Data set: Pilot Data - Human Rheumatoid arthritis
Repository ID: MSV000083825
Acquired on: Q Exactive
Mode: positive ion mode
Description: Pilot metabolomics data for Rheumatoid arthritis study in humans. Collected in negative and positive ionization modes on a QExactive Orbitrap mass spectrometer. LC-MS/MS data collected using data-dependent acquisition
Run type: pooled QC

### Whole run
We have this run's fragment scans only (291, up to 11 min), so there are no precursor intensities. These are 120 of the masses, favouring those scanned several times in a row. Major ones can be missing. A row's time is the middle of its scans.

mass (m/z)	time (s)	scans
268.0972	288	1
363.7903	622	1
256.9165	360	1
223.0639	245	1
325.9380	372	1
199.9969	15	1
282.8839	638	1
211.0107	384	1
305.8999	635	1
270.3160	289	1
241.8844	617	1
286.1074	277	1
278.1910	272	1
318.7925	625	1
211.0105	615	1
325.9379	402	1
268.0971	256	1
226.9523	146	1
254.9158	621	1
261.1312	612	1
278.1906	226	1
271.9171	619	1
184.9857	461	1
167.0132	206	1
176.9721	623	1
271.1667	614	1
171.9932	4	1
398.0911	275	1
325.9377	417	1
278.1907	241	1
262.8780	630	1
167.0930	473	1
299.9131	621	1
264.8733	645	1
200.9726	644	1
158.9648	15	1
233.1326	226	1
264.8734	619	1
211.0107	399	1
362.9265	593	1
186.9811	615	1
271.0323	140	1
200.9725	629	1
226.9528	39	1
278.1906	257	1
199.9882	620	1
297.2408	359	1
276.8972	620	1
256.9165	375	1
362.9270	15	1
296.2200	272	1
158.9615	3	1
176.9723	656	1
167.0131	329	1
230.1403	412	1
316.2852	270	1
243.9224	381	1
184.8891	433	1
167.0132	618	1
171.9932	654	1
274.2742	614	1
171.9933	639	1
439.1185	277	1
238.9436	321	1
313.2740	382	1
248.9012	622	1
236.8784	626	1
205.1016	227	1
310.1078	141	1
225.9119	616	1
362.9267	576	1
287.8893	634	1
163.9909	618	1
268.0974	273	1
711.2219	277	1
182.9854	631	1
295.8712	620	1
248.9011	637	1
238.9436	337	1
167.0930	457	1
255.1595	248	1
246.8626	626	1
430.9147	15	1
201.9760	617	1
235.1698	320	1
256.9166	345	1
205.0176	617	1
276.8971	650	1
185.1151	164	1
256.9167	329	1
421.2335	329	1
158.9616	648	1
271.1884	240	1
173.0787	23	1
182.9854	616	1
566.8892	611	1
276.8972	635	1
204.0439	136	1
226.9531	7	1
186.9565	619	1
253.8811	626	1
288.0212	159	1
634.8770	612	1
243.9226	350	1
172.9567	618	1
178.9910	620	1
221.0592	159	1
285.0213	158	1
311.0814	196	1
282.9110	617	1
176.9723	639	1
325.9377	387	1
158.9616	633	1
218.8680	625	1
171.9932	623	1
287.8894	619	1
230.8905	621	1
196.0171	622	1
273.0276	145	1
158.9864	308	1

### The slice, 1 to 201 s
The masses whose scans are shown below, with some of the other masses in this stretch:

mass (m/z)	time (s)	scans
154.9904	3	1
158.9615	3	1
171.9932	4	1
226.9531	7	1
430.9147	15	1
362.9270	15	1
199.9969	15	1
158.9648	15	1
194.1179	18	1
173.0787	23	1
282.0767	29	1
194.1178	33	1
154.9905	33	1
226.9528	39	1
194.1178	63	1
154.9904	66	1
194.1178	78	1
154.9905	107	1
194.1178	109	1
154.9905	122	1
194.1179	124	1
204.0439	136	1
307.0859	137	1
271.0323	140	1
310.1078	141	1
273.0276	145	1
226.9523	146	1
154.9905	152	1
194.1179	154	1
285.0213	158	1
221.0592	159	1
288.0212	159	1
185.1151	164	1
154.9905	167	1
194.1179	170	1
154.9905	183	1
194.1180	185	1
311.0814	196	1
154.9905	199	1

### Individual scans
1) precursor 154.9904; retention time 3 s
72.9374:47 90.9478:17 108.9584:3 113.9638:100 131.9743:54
Reads as inorganic or metal-containing ion. Confidence 0.80.

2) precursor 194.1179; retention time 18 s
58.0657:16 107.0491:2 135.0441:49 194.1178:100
Mass differences fit C3H9N to 135.0441. Tentatively (4-carboxyphenyl)methyl-trimethylazanium, C[N+](C)(C)Cc1ccc(C(=O)O)cc1 (C11H16NO2, [M]+). Confidence 0.58.
Ranked candidates for C11H16NO2 [M]+: 58% (4-carboxyphenyl)methyl-trimethylazanium, C[N+](C)(C)Cc1ccc(C(=O)O)cc1 | 6% (3-carboxyphenyl)methyl-trimethylazanium, C[N+](C)(C)Cc1cccc(C(=O)O)c1 | 36% not listed

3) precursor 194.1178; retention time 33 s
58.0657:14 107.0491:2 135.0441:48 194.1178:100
Mass differences fit C3H9N to 135.0441. Tentatively (4-carboxyphenyl)methyl-trimethylazanium, C[N+](C)(C)Cc1ccc(C(=O)O)cc1 (C11H16NO2, [M]+). Confidence 0.58.
Ranked candidates for C11H16NO2 [M]+: 58% (4-carboxyphenyl)methyl-trimethylazanium, C[N+](C)(C)Cc1ccc(C(=O)O)cc1 | 6% (3-carboxyphenyl)methyl-trimethylazanium, C[N+](C)(C)Cc1cccc(C(=O)O)c1 | 36% not listed

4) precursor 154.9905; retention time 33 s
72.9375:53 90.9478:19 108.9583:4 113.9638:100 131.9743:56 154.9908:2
Reads as inorganic or metal-containing ion. Confidence 0.80.

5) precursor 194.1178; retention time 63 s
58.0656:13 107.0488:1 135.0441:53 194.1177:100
Mass differences fit C3H9N to 135.0441. Tentatively (4-carboxyphenyl)methyl-trimethylazanium, C[N+](C)(C)Cc1ccc(C(=O)O)cc1 (C11H16NO2, [M]+). Confidence 0.58.
Ranked candidates for C11H16NO2 [M]+: 58% (4-carboxyphenyl)methyl-trimethylazanium, C[N+](C)(C)Cc1ccc(C(=O)O)cc1 | 6% (3-carboxyphenyl)methyl-trimethylazanium, C[N+](C)(C)Cc1cccc(C(=O)O)c1 | 36% not listed

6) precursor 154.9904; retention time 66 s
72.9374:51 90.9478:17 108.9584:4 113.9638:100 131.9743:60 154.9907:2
Reads as inorganic or metal-containing ion. Confidence 0.80.

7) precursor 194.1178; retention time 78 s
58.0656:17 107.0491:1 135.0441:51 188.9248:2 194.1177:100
Mass differences fit C3H9N to 135.0441. Tentatively (4-carboxyphenyl)methyl-trimethylazanium, C[N+](C)(C)Cc1ccc(C(=O)O)cc1 (C11H16NO2, [M]+). Confidence 0.58.
Ranked candidates for C11H16NO2 [M]+: 58% (4-carboxyphenyl)methyl-trimethylazanium, C[N+](C)(C)Cc1ccc(C(=O)O)cc1 | 6% (3-carboxyphenyl)methyl-trimethylazanium, C[N+](C)(C)Cc1cccc(C(=O)O)c1 | 36% not listed

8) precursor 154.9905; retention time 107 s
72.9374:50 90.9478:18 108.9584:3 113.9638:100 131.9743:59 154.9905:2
Reads as inorganic or metal-containing ion. Confidence 0.80.

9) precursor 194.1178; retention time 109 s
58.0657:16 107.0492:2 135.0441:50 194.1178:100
Mass differences fit C3H9N to 135.0441. Tentatively (4-carboxyphenyl)methyl-trimethylazanium, C[N+](C)(C)Cc1ccc(C(=O)O)cc1 (C11H16NO2, [M]+). Confidence 0.58.
Ranked candidates for C11H16NO2 [M]+: 58% (4-carboxyphenyl)methyl-trimethylazanium, C[N+](C)(C)Cc1ccc(C(=O)O)cc1 | 6% (3-carboxyphenyl)methyl-trimethylazanium, C[N+](C)(C)Cc1cccc(C(=O)O)c1 | 36% not listed

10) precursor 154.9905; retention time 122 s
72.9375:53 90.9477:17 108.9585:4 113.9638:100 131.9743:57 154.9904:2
Reads as inorganic or metal-containing ion. Confidence 0.80.

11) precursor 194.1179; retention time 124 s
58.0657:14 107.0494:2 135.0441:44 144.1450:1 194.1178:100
Mass differences fit C3H9N to 135.0441. Tentatively (4-carboxyphenyl)methyl-trimethylazanium, C[N+](C)(C)Cc1ccc(C(=O)O)cc1 (C11H16NO2, [M]+). Confidence 0.58.
Ranked candidates for C11H16NO2 [M]+: 58% (4-carboxyphenyl)methyl-trimethylazanium, C[N+](C)(C)Cc1ccc(C(=O)O)cc1 | 6% (3-carboxyphenyl)methyl-trimethylazanium, C[N+](C)(C)Cc1cccc(C(=O)O)c1 | 36% not listed

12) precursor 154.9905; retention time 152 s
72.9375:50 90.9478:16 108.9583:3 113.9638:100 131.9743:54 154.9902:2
Reads as inorganic or metal-containing ion. Confidence 0.80.

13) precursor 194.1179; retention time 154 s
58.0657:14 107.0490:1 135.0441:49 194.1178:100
Mass differences fit C3H9N to 135.0441. Tentatively (4-carboxyphenyl)methyl-trimethylazanium, C[N+](C)(C)Cc1ccc(C(=O)O)cc1 (C11H16NO2, [M]+). Confidence 0.58.
Ranked candidates for C11H16NO2 [M]+: 58% (4-carboxyphenyl)methyl-trimethylazanium, C[N+](C)(C)Cc1ccc(C(=O)O)cc1 | 6% (3-carboxyphenyl)methyl-trimethylazanium, C[N+](C)(C)Cc1cccc(C(=O)O)c1 | 36% not listed

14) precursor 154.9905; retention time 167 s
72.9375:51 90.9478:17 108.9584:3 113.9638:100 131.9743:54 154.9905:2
Reads as inorganic or metal-containing ion. Confidence 0.80.

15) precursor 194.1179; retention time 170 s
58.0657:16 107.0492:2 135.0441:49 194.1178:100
Mass differences fit C3H9N to 135.0441. Tentatively (4-carboxyphenyl)methyl-trimethylazanium, C[N+](C)(C)Cc1ccc(C(=O)O)cc1 (C11H16NO2, [M]+). Confidence 0.58.
Ranked candidates for C11H16NO2 [M]+: 58% (4-carboxyphenyl)methyl-trimethylazanium, C[N+](C)(C)Cc1ccc(C(=O)O)cc1 | 6% (3-carboxyphenyl)methyl-trimethylazanium, C[N+](C)(C)Cc1cccc(C(=O)O)c1 | 36% not listed

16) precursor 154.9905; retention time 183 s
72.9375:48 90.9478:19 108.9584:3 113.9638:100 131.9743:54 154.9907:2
Reads as inorganic or metal-containing ion. Confidence 0.80.

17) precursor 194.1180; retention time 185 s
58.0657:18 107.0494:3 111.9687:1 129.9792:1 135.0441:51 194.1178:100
Mass differences fit C3H9N to 135.0441. Tentatively (4-carboxyphenyl)methyl-trimethylazanium, C[N+](C)(C)Cc1ccc(C(=O)O)cc1 (C11H16NO2, [M]+). Confidence 0.58.
Ranked candidates for C11H16NO2 [M]+: 58% (4-carboxyphenyl)methyl-trimethylazanium, C[N+](C)(C)Cc1ccc(C(=O)O)cc1 | 6% (3-carboxyphenyl)methyl-trimethylazanium, C[N+](C)(C)Cc1cccc(C(=O)O)c1 | 36% not listed

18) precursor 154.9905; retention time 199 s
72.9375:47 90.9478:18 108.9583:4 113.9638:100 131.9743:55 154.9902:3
Reads as inorganic or metal-containing ion. Confidence 0.80.

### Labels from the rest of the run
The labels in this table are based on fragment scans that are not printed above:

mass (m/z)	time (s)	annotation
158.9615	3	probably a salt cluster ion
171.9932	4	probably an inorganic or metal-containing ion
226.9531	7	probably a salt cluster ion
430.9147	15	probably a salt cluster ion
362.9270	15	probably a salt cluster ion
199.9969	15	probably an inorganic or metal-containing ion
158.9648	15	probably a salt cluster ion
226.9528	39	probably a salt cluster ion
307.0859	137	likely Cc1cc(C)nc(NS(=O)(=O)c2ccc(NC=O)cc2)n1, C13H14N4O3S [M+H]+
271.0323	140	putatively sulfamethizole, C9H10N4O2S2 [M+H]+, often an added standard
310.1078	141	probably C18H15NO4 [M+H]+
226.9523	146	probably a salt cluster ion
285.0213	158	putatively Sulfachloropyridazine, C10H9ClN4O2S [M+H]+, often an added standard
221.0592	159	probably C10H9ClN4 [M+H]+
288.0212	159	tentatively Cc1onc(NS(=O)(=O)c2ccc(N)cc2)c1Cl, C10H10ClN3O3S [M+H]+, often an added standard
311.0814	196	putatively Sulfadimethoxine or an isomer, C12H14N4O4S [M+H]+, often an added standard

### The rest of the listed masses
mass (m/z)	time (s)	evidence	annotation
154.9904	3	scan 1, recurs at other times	probably an inorganic or metal-containing ion (perhaps background, or a peak's tail)
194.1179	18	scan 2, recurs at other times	tentatively (4-carboxyphenyl)methyl-trimethylazanium, C11H16NO2 [M]+, usually a lab contaminant (perhaps background, or a peak's tail)
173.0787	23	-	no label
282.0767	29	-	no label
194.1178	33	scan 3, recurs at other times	tentatively (4-carboxyphenyl)methyl-trimethylazanium, C11H16NO2 [M]+, usually a lab contaminant (perhaps background, or a peak's tail)
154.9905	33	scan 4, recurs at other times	probably an inorganic or metal-containing ion (perhaps background, or a peak's tail)
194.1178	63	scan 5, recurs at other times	tentatively (4-carboxyphenyl)methyl-trimethylazanium, C11H16NO2 [M]+, usually a lab contaminant (perhaps background, or a peak's tail)
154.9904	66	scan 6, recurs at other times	probably an inorganic or metal-containing ion (perhaps background, or a peak's tail)
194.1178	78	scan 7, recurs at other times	tentatively (4-carboxyphenyl)methyl-trimethylazanium, C11H16NO2 [M]+, usually a lab contaminant (perhaps background, or a peak's tail)
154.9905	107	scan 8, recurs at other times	probably an inorganic or metal-containing ion (perhaps background, or a peak's tail)
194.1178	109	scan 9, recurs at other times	tentatively (4-carboxyphenyl)methyl-trimethylazanium, C11H16NO2 [M]+, usually a lab contaminant (perhaps background, or a peak's tail)
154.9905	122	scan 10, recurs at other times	probably an inorganic or metal-containing ion (perhaps background, or a peak's tail)
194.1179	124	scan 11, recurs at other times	tentatively (4-carboxyphenyl)methyl-trimethylazanium, C11H16NO2 [M]+, usually a lab contaminant (perhaps background, or a peak's tail)
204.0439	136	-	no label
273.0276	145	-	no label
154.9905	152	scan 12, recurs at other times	probably an inorganic or metal-containing ion (perhaps background, or a peak's tail)
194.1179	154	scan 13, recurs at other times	tentatively (4-carboxyphenyl)methyl-trimethylazanium, C11H16NO2 [M]+, usually a lab contaminant (perhaps background, or a peak's tail)
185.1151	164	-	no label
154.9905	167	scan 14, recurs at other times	probably an inorganic or metal-containing ion (perhaps background, or a peak's tail)
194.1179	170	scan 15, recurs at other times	tentatively (4-carboxyphenyl)methyl-trimethylazanium, C11H16NO2 [M]+, usually a lab contaminant (perhaps background, or a peak's tail)
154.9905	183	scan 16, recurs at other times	probably an inorganic or metal-containing ion (perhaps background, or a peak's tail)
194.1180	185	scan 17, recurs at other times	tentatively (4-carboxyphenyl)methyl-trimethylazanium, C11H16NO2 [M]+, usually a lab contaminant (perhaps background, or a peak's tail)
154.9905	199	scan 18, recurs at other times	probably an inorganic or metal-containing ion (perhaps background, or a peak's tail)